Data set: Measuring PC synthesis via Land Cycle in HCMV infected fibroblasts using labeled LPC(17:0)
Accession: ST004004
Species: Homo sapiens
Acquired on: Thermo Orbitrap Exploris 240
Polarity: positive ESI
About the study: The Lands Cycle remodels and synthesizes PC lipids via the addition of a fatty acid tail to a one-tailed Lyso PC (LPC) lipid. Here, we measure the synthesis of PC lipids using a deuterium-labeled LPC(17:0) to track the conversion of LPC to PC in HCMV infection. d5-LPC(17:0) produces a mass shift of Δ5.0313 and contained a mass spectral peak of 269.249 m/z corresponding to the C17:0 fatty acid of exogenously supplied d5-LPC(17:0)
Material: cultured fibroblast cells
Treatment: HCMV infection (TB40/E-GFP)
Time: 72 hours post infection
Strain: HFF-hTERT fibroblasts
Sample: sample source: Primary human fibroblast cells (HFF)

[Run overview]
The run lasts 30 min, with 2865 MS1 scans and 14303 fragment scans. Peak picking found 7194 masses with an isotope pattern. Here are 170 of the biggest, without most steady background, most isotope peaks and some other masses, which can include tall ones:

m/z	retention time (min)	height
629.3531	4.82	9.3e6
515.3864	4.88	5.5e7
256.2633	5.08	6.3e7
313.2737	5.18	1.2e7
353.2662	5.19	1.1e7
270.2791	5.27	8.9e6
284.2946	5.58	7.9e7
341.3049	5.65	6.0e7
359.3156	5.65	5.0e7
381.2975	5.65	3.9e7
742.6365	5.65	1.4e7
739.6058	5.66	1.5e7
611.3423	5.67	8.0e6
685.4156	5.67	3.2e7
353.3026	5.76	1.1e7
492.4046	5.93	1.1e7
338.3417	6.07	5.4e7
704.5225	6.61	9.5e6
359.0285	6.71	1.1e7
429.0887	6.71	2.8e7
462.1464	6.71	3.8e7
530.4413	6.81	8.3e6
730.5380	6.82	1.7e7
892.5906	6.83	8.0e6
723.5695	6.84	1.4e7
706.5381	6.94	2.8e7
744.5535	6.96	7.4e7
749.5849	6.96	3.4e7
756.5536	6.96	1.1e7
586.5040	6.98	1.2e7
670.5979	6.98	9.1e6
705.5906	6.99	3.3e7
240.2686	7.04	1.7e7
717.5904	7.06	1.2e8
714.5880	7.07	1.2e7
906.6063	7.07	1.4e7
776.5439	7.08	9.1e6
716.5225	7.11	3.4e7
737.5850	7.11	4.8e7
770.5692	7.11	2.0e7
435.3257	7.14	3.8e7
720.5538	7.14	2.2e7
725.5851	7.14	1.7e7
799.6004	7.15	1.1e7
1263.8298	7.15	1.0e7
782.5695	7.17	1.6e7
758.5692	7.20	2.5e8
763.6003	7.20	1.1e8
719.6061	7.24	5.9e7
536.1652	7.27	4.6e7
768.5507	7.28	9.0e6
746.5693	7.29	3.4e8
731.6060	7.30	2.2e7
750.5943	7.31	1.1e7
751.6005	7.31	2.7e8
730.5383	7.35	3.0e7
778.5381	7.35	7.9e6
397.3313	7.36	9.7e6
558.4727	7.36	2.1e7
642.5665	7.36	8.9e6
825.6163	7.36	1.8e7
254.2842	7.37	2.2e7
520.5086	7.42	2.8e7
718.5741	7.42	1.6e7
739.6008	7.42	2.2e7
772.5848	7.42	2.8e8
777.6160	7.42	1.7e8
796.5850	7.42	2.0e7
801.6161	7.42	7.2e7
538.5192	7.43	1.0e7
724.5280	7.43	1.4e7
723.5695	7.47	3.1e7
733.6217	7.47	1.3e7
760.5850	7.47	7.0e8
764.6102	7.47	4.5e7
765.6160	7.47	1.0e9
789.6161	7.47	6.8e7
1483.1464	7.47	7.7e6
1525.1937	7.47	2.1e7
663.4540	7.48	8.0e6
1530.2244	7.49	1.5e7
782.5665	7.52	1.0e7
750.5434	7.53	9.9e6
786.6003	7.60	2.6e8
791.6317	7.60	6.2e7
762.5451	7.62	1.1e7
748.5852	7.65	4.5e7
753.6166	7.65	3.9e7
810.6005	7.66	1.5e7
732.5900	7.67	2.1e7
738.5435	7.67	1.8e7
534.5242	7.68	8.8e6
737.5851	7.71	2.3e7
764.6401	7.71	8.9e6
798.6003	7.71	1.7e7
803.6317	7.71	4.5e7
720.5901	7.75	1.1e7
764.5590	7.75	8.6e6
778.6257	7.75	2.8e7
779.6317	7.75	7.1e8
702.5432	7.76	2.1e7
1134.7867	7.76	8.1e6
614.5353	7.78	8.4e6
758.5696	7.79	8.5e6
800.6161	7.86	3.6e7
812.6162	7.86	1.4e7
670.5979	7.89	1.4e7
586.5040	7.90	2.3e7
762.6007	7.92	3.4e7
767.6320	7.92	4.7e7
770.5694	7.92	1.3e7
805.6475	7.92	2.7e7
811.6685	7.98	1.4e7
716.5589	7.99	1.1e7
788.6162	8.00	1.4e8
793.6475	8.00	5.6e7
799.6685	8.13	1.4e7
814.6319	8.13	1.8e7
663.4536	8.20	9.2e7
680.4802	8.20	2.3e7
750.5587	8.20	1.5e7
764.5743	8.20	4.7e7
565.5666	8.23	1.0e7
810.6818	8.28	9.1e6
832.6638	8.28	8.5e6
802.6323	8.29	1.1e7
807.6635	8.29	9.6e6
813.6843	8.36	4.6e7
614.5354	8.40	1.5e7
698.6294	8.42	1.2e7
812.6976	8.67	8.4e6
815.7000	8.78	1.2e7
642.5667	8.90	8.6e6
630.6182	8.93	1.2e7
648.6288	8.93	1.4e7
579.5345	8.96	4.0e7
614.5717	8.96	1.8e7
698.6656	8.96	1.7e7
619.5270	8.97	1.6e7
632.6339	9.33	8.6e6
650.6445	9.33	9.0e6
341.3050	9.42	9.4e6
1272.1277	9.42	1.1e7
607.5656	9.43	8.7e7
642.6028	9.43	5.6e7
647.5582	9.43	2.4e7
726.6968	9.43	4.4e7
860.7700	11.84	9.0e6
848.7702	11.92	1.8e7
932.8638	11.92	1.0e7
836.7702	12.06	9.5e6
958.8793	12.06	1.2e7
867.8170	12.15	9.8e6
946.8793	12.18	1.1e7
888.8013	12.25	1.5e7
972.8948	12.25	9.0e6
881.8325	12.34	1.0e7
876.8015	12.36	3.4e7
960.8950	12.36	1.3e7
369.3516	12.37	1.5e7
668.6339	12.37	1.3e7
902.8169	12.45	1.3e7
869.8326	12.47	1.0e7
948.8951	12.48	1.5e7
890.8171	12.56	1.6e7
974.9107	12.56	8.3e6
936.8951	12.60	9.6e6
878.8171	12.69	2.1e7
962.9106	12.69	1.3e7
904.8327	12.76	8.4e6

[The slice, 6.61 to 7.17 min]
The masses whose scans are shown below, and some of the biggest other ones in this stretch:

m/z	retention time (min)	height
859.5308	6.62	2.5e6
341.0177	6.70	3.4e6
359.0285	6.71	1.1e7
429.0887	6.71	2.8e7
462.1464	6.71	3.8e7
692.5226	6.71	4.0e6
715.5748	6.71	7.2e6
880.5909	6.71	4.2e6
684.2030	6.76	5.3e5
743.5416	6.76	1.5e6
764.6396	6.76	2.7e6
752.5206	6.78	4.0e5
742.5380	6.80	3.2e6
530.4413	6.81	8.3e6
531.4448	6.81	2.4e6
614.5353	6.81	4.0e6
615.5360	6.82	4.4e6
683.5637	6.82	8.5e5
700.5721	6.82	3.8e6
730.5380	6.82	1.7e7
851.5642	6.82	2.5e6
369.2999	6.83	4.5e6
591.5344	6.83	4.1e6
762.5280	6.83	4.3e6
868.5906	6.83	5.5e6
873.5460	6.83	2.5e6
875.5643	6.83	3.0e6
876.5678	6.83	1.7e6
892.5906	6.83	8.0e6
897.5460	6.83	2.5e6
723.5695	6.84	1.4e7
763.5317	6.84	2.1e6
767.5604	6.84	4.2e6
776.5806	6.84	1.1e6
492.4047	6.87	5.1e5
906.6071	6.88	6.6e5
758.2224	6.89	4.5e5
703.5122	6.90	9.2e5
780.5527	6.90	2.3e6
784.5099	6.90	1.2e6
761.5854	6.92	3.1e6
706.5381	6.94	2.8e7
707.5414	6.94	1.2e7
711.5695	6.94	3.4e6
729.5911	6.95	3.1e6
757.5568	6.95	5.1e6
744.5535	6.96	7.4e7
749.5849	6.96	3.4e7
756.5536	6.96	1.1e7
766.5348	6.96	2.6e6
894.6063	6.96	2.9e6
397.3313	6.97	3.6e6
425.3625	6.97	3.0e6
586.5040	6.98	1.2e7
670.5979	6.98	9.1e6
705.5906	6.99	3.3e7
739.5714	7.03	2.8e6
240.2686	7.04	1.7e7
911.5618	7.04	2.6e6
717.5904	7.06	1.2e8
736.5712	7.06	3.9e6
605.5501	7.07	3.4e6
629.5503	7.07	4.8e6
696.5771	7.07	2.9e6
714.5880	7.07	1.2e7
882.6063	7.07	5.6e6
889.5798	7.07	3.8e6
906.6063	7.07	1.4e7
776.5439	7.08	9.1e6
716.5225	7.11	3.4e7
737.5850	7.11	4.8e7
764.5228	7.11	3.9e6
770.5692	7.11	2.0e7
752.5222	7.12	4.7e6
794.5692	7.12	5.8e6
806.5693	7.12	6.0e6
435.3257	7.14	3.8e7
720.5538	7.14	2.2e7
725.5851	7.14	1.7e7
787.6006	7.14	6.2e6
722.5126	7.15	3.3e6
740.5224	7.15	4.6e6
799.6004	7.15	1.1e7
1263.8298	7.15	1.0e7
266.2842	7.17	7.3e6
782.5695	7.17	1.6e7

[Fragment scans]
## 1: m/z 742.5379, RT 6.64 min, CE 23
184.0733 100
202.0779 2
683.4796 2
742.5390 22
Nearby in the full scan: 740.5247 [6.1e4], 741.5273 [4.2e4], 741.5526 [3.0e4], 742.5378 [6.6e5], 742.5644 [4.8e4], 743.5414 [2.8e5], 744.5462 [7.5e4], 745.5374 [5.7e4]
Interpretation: Tentative composition C41H77NO8P+.
Peaks:
742.5390: precursor
184.0733: C5H15NO4P+

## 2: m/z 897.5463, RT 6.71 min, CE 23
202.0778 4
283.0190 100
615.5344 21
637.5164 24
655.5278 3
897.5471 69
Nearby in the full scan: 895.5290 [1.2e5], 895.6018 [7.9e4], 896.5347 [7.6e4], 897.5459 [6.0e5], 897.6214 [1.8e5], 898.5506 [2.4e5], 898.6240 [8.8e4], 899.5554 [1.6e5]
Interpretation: Ion C46H83NaO13P+, likely [M+Na]+ of C46H83O13P; structure open. Confidence 0.88.
Peaks:
897.5471: precursor
615.5344: C40H71O4+
283.0190: C6H13NaO9P+

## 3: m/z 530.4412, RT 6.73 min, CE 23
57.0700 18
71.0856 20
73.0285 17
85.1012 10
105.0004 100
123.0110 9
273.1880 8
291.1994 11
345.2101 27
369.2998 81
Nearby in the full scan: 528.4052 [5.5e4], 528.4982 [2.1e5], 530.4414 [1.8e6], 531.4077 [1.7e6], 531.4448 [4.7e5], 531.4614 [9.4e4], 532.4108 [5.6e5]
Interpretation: Tentative composition C30H60NO6+. This scan alone may not settle the call.

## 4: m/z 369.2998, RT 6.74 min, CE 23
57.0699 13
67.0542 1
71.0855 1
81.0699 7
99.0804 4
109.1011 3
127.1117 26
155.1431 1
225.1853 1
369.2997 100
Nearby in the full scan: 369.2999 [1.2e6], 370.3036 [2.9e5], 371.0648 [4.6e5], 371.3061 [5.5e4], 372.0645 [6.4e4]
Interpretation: Appears at about the same time as scan 3, which has this ion among its fragments, so it may be a piece broken off in the ion source. From this scan alone: Ion formula C22H41O4+; adduct and structure open. Confidence 1.00. Class: Fatty Acyls.
Peaks:
369.2997: precursor
127.1117: C8H15O+
109.1011: C8H13+
99.0804: C6H11O+
81.0699: C6H9+
57.0699: C4H9+

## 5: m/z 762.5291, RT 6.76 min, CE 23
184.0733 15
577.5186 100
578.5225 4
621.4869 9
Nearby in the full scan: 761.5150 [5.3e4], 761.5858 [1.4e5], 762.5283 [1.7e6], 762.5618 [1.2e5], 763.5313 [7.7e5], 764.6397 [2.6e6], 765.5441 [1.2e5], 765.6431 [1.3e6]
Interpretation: Lipid: PS 34:1 (C40H76NO10P, [M+H]+).
Peaks:
621.4869: C34H70O7P+
577.5186: C37H69O4+

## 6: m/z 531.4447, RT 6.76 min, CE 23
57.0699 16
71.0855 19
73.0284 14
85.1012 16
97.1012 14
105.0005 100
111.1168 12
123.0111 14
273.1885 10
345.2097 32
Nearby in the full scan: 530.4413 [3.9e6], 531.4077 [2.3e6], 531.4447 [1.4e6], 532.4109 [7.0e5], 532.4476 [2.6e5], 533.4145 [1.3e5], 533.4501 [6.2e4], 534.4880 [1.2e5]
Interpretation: Ion formula C30H60NO6+; adduct and structure open. What was isolated is the M+1 isotope of that ion. The spectrum may be mixed.

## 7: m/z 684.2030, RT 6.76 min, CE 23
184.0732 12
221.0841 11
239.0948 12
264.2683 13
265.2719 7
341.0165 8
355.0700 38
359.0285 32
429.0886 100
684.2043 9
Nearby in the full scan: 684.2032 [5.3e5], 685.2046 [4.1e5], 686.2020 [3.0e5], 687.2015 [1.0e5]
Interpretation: Likely siloxane background ion. Confidence 0.95.

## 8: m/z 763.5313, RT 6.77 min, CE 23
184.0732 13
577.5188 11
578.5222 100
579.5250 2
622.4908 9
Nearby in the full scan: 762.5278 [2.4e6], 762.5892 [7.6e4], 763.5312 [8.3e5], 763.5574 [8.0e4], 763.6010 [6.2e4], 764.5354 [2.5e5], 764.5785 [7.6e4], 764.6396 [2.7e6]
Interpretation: Ion formula C40H77NO10P+; adduct and structure open. What was isolated is the M+1 isotope of that ion.

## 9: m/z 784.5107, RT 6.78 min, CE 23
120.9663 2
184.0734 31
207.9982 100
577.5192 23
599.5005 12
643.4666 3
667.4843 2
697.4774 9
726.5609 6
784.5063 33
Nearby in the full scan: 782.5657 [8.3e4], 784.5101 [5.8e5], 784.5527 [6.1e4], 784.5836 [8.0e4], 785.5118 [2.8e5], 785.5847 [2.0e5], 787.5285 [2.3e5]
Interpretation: Comes out with scan 5, and together they fit one molecule, C40H76NO10P, as [M+H]+ there and [M+Na]+ here. That would make the ion C40H76NNaO10P+.
Peaks:
784.5063: precursor
697.4774: C37H71NaO8P+
599.5005: C37H68NaO4+
577.5192: C37H69O4+
207.9982: C3H8NNaO6P+

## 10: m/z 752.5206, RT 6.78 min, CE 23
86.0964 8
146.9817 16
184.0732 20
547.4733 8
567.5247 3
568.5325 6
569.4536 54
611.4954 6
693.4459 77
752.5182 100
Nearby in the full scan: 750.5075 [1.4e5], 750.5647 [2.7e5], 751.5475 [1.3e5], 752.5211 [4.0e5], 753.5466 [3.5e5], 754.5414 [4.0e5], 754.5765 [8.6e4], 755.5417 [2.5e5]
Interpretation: Ion formula C40H76NNaO8P+; adduct and structure open. Confidence 0.98.
Peaks:
752.5182: precursor
693.4459: C37H67NaO8P+
547.4733: C35H63O4+
146.9817: C2H5NaO4P+
86.0964: C5H12N+

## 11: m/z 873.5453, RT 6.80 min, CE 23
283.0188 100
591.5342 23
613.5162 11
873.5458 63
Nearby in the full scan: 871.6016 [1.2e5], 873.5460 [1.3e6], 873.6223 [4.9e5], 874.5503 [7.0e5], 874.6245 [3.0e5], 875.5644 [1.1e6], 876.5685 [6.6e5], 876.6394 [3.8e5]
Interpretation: Ion C44H83NaO13P+, likely [M+Na]+ of C44H83O13P; structure open. Confidence 0.89.
Peaks:
873.5458: precursor
613.5162: C38H70NaO4+
591.5342: C38H71O4+
283.0188: C6H13NaO9P+

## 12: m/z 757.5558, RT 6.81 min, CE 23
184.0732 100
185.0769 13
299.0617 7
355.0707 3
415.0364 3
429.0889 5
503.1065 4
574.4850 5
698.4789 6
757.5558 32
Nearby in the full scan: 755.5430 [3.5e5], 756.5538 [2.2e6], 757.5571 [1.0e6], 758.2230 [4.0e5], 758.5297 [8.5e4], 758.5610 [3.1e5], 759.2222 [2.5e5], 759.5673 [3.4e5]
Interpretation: Likely the lipid PC 34:3 (C42H78NO8P, [M+H]+). What was isolated is the M+1 isotope of that ion. Confidence 0.89.

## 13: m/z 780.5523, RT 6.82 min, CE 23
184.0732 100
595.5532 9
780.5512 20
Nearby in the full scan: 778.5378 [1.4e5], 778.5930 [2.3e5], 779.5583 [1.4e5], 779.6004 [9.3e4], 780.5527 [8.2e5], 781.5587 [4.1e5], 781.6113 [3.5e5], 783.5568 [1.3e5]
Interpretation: [M+H]+ of PC 36:5, C44H78NO8P. Confidence 0.99.
Peaks:
780.5512: precursor
184.0732: C5H15NO4P+

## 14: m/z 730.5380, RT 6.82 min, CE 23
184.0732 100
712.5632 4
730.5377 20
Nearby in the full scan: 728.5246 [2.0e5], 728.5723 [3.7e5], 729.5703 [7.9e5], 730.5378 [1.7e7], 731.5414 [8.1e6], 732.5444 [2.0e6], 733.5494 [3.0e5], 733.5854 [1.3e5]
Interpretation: Ion C40H77NO8P+, likely [M+H]+ of C40H76NO8P; structure open. Confidence 0.90.
Peaks:
730.5377: precursor
184.0732: C5H15NO4P+

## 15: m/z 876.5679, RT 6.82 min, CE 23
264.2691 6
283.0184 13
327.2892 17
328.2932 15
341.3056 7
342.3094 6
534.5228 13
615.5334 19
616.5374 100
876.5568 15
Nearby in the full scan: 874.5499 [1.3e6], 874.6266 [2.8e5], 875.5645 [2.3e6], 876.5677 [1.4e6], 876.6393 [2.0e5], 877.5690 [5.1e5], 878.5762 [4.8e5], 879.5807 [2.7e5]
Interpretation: Tentative composition C46H84O13P+. What was isolated is the M+1 isotope of that ion.

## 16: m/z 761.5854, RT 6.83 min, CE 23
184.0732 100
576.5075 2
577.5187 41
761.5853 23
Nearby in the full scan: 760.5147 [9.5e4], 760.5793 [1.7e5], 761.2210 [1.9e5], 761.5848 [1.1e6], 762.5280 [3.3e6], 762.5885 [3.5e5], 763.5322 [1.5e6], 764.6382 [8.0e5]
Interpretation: Likely the lipid PC 34:1 (C42H82NO8P, [M+H]+). What was isolated is the M+1 isotope of that ion. Confidence 0.86.

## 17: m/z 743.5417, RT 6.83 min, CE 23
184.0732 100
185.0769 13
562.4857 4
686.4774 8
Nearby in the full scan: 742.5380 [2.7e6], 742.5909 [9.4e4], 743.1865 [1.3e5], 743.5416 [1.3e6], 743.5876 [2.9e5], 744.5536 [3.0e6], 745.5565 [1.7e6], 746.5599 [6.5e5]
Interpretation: Tentative composition C41H77NO8P+.

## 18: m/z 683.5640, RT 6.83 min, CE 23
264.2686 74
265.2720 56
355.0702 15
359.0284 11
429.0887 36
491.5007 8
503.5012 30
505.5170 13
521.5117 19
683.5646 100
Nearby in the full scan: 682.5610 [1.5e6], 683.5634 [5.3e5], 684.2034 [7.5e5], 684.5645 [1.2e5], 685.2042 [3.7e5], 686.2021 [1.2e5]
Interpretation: Ion formula C40H76NO7+; adduct and structure open. What was isolated is the M+1 isotope of that ion. The spectrum may be mixed.

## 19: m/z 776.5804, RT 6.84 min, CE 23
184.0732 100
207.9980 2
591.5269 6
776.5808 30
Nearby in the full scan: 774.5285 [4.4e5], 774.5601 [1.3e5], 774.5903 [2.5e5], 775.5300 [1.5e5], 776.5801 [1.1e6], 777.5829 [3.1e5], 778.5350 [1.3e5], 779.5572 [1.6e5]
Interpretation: Likely the lipid PC 34:1;O (C42H82NO9P, [M+H]+). Confidence 0.74.
Peaks:
776.5808: precursor
184.0732: C5H15NO4P+

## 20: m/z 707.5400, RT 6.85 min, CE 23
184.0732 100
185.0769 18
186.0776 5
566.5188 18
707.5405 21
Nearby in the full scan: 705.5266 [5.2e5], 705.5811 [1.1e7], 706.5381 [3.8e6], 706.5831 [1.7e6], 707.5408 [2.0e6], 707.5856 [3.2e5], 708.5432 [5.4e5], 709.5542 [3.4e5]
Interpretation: Ion formula C38H77NO8P+; adduct and structure open. Confidence 0.96. Class: Glycerophospholipids. What was isolated is the M+1 isotope of that ion.

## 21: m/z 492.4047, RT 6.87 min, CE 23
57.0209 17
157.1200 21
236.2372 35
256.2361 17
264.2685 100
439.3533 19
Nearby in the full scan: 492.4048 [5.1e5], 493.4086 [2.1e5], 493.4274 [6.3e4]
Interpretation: Tentative composition C30H54NO4+. This scan alone may not settle the call. Confidence 0.87.
Possible structures for C30H53NO4 [M+H]+ (probability):
CCCCCCCCCCCCCCC(O)C(O)C(CO)NC(=O)CCCCCc1ccccc1 (in silico) 0.11
something else 0.89
Peaks:
264.2685: C18H34N+
236.2372: C16H30N+

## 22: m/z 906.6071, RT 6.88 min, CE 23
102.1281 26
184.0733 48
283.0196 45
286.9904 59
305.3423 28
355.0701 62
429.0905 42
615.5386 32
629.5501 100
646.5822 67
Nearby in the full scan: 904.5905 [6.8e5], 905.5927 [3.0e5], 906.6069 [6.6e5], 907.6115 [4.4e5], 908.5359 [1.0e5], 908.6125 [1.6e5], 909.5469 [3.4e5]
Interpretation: Ion formula C47H89NO13P+; adduct and structure open. Confidence 0.94. Class: Glycerophospholipids. This scan alone may not settle the call.
Peaks:
629.5501: C41H73O4+
286.9904: C9H5NO10+•
184.0733: C5H15NO4P+

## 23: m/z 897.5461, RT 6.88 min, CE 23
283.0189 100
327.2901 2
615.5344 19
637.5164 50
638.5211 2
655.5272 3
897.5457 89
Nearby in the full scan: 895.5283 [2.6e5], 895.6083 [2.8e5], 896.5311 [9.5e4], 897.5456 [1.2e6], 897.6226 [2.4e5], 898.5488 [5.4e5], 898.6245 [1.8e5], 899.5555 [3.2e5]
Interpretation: Ion C46H83NaO13P+, likely [M+Na]+ of C46H83O13P; structure open. Confidence 0.88. Class: Glycerophospholipids.
Peaks:
897.5457: precursor
615.5344: C40H71O4+
283.0189: C6H13NaO9P+

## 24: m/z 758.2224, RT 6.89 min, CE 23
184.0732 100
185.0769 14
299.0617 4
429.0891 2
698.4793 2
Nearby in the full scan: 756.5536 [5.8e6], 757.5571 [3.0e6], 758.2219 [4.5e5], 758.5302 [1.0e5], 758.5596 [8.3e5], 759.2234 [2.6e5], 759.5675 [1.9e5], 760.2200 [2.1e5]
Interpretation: Likely siloxane background ion. This scan alone may not settle the call. Confidence 0.93. The spectrum may be mixed.

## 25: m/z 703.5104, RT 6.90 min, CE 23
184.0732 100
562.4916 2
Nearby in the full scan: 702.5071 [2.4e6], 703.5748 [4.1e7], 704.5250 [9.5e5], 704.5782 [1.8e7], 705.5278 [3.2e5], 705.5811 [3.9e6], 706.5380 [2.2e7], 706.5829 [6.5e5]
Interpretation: Ion formula C38H73NO8P+; adduct and structure open. Confidence 0.97. Class: Glycerophospholipids. What was isolated is the M+1 isotope of that ion. The spectrum may be mixed.

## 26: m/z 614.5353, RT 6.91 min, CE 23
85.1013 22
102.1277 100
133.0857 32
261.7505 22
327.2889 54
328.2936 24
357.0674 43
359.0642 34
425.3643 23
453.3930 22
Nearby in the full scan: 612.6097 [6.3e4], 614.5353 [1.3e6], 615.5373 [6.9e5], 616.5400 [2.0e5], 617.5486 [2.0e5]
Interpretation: Tentative composition C36H72NO6+.

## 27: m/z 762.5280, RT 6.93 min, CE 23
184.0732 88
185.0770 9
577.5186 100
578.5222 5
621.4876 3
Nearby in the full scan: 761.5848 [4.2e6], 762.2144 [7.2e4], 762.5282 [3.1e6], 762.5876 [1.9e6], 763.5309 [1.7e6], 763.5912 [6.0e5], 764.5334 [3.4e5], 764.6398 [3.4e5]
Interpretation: phosphatidylserine; PS 34:1; C40H76NO10P; [M+H]+.
Peaks:
577.5186: C37H69O4+

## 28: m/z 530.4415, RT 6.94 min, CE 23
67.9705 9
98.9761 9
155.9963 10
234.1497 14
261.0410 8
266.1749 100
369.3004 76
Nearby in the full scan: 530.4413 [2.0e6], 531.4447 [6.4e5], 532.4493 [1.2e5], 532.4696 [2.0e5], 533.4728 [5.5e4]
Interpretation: Tentative composition C30H60NO6+. Confidence 0.73.
Peaks:
369.3004: C22H41O4+
266.1749: C15H24NO3+
234.1497: C14H20NO2+

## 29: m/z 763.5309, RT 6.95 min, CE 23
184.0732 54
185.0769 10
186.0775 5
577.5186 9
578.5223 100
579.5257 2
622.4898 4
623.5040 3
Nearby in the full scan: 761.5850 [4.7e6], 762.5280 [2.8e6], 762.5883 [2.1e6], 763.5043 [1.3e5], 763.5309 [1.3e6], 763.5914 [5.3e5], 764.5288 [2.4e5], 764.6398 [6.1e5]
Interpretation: Ion formula C40H77NO10P+; adduct and structure open. What was isolated is the M+1 isotope of that ion.

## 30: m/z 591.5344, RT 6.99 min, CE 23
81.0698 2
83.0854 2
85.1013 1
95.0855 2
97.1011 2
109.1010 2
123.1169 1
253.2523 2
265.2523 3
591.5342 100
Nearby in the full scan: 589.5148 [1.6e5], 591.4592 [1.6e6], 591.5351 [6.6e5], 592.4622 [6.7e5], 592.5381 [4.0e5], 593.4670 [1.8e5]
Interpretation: Comes out with scan 11, which has this ion among its fragments, so it may be a piece broken off in the ion source. Going by this scan only: Ion C38H71O4+, likely [M+H-H2O]+ of C38H72O5; structure open. Confidence 0.97. Class: Glycerolipids.
Peaks:
591.5342: precursor
265.2523: C18H33O+
253.2523: C17H33O+
123.1169: C9H15+
109.1010: C8H13+
97.1011: C7H13+
95.0855: C7H11+
85.1013: C6H13+
83.0854: C6H11+
81.0698: C6H9+

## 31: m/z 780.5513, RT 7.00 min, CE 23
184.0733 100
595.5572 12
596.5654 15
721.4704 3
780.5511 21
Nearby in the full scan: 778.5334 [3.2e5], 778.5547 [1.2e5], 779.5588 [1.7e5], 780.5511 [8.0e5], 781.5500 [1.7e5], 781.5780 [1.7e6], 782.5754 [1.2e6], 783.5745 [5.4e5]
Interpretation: Ion formula C42H80NNaO8P+; adduct and structure open. Another ion of the same compound would help confirm this. Confidence 0.97.

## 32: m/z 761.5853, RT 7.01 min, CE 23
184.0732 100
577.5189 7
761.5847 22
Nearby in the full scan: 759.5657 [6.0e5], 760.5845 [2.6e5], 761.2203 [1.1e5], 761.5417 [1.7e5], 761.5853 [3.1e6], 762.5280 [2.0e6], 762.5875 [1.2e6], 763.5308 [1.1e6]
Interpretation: Likely the lipid PC 34:1 (C42H82NO8P, [M+H]+). What was isolated is the M+1 isotope of that ion. Confidence 0.87.

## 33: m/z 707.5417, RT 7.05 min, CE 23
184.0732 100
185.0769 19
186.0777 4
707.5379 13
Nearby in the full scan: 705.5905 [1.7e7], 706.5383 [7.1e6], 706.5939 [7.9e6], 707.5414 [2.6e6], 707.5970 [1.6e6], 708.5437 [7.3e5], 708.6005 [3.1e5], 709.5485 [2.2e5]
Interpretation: Likely the lipid PC 30:0 (C38H76NO8P, [M+H]+). What was isolated is the M+1 isotope of that ion. Confidence 0.90.

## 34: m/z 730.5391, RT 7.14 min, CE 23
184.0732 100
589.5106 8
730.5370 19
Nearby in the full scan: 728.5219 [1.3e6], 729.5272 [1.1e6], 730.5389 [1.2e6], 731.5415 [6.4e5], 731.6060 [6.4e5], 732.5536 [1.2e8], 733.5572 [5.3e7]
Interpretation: phosphatidylcholine; PC 32:2; C40H76NO8P; [M+H]+. Sum composition; the individual chains are not resolved.
Peaks:
730.5370: precursor
184.0732: C5H15NO4P+

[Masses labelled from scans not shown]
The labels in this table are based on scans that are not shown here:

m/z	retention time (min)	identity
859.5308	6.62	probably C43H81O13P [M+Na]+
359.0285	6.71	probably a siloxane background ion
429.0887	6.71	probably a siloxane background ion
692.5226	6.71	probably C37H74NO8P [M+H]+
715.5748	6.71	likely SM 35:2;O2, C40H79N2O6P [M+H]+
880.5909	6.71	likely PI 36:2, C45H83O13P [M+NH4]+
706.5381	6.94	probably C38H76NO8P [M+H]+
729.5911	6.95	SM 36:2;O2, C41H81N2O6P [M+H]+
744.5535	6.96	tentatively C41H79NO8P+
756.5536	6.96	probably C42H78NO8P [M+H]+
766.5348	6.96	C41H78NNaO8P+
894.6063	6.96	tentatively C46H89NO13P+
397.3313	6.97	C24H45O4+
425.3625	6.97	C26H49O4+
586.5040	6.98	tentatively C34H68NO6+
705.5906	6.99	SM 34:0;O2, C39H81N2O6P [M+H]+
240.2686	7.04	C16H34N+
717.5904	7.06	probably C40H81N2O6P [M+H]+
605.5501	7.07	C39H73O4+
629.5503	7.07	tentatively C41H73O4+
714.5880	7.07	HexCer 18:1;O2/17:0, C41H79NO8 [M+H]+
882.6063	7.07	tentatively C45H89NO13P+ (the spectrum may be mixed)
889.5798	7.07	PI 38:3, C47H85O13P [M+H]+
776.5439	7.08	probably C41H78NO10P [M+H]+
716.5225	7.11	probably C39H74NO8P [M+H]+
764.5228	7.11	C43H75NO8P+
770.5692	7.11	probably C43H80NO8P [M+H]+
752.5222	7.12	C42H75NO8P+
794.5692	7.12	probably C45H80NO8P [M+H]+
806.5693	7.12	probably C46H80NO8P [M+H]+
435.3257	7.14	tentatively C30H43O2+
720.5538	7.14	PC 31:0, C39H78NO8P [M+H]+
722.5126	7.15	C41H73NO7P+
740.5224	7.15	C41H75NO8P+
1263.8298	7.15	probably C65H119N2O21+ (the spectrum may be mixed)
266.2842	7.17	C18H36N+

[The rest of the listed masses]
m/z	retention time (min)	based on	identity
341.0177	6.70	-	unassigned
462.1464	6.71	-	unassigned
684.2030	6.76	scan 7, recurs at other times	probably a siloxane background ion (perhaps background, or a peak's tail)
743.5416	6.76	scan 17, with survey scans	probably an isotope peak of 742.5380
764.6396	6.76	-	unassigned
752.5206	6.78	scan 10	C40H76NNaO8P+
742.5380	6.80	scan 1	tentatively C41H77NO8P+
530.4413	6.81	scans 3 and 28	tentatively C30H60NO6+
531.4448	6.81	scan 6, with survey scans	probably an isotope peak of 530.4413
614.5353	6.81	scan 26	tentatively C36H72NO6+
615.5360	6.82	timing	probably an in-source fragment of the molecule that gives 897.5460 (C46H83O13P)
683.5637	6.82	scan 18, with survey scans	probably an isotope peak of 682.5612
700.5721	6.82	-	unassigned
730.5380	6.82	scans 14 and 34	PC 32:2, C40H76NO8P [M+H]+
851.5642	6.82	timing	probably [M+H]+ of the molecule that gives 873.5460 (C44H83O13P)
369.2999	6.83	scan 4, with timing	C22H41O4+, probably an in-source fragment of the molecule that gives 530.4413 (tentatively C30H60NO6+)
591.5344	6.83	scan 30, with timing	C38H71O4+, probably an in-source fragment of the molecule that gives 873.5460 (C44H83O13P)
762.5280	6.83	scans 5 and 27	PS 34:1, C40H76NO10P [M+H]+
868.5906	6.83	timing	probably [M+NH4]+ of the molecule that gives 873.5460 (C44H83O13P)
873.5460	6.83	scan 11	probably C44H83O13P [M+Na]+
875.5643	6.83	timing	probably [M+H]+ of the molecule that gives 897.5460 (C46H83O13P)
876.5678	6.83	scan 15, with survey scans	probably an isotope peak of 875.5643
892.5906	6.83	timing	probably [M+NH4]+ of the molecule that gives 897.5460 (C46H83O13P)
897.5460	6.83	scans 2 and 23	probably C46H83O13P [M+Na]+
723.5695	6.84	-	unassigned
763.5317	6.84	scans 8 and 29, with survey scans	probably an isotope peak of 762.5280
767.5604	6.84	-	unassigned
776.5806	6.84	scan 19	likely PC 34:1;O, C42H82NO9P [M+H]+
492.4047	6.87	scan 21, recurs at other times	tentatively C30H54NO4+ (perhaps background, or a peak's tail)
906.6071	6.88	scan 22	probably C47H89NO13P+
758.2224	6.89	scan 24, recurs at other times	probably a siloxane background ion (perhaps background, or a peak's tail)
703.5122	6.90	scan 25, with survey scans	probably an isotope peak of 702.5070
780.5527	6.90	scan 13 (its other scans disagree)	PC 36:5, C44H78NO8P [M+H]+
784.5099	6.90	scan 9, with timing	probably [M+Na]+ of the molecule that gives 762.5280 (PS 34:1)
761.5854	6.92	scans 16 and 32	perhaps an isotope peak of C42H83NO8P+
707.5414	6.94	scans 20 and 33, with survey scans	probably an isotope peak of 706.5381
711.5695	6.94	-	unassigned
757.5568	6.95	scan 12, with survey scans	probably an isotope peak of 756.5536
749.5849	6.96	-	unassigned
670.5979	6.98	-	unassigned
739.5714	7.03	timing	probably [M+Na]+ of the molecule that gives 717.5904 (C40H81N2O6P)
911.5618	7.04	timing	probably [M+Na]+ of the molecule that gives 889.5798 (PI 38:3)
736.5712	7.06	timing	probably [M+Na]+ of the molecule that gives 714.5880 (HexCer 18:1;O2/17:0)
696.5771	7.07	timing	probably [M+H-H2O]+ of the molecule that gives 714.5880 (HexCer 18:1;O2/17:0)
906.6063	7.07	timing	probably [M+NH4]+ of the molecule that gives 889.5798 (PI 38:3)
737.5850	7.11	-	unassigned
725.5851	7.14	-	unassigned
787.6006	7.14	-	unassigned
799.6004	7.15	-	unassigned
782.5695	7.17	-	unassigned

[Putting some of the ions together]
- At 6.83 min, 2 masses probably come from one molecule, PS 34:1 (C40H76NO10P): 762.5280 [M+H]+ and 784.5099 [M+Na]+.
- At 6.83 min, 4 masses probably come from one molecule, C44H83O13P: 873.5460 [M+Na]+, 851.5642 [M+H]+, 868.5906 [M+NH4]+ and 591.5344 fragment.
- At 6.83 min, 4 masses probably come from one molecule, C46H83O13P: 897.5460 [M+Na]+, 875.5643 [M+H]+, 892.5906 [M+NH4]+ and 615.5360 fragment.
- At 7.06 min, 2 masses probably come from one molecule, C40H81N2O6P: 717.5904 [M+H]+ and 739.5714 [M+Na]+.
- At 7.07 min, 3 masses probably come from one molecule, HexCer 18:1;O2/17:0 (C41H79NO8): 714.5880 [M+H]+, 736.5712 [M+Na]+ and 696.5771 [M+H-H2O]+.
- At 7.07 min, 3 masses probably come from one molecule, PI 38:3 (C47H85O13P): 889.5798 [M+H]+, 911.5618 [M+Na]+ and 906.6063 [M+NH4]+.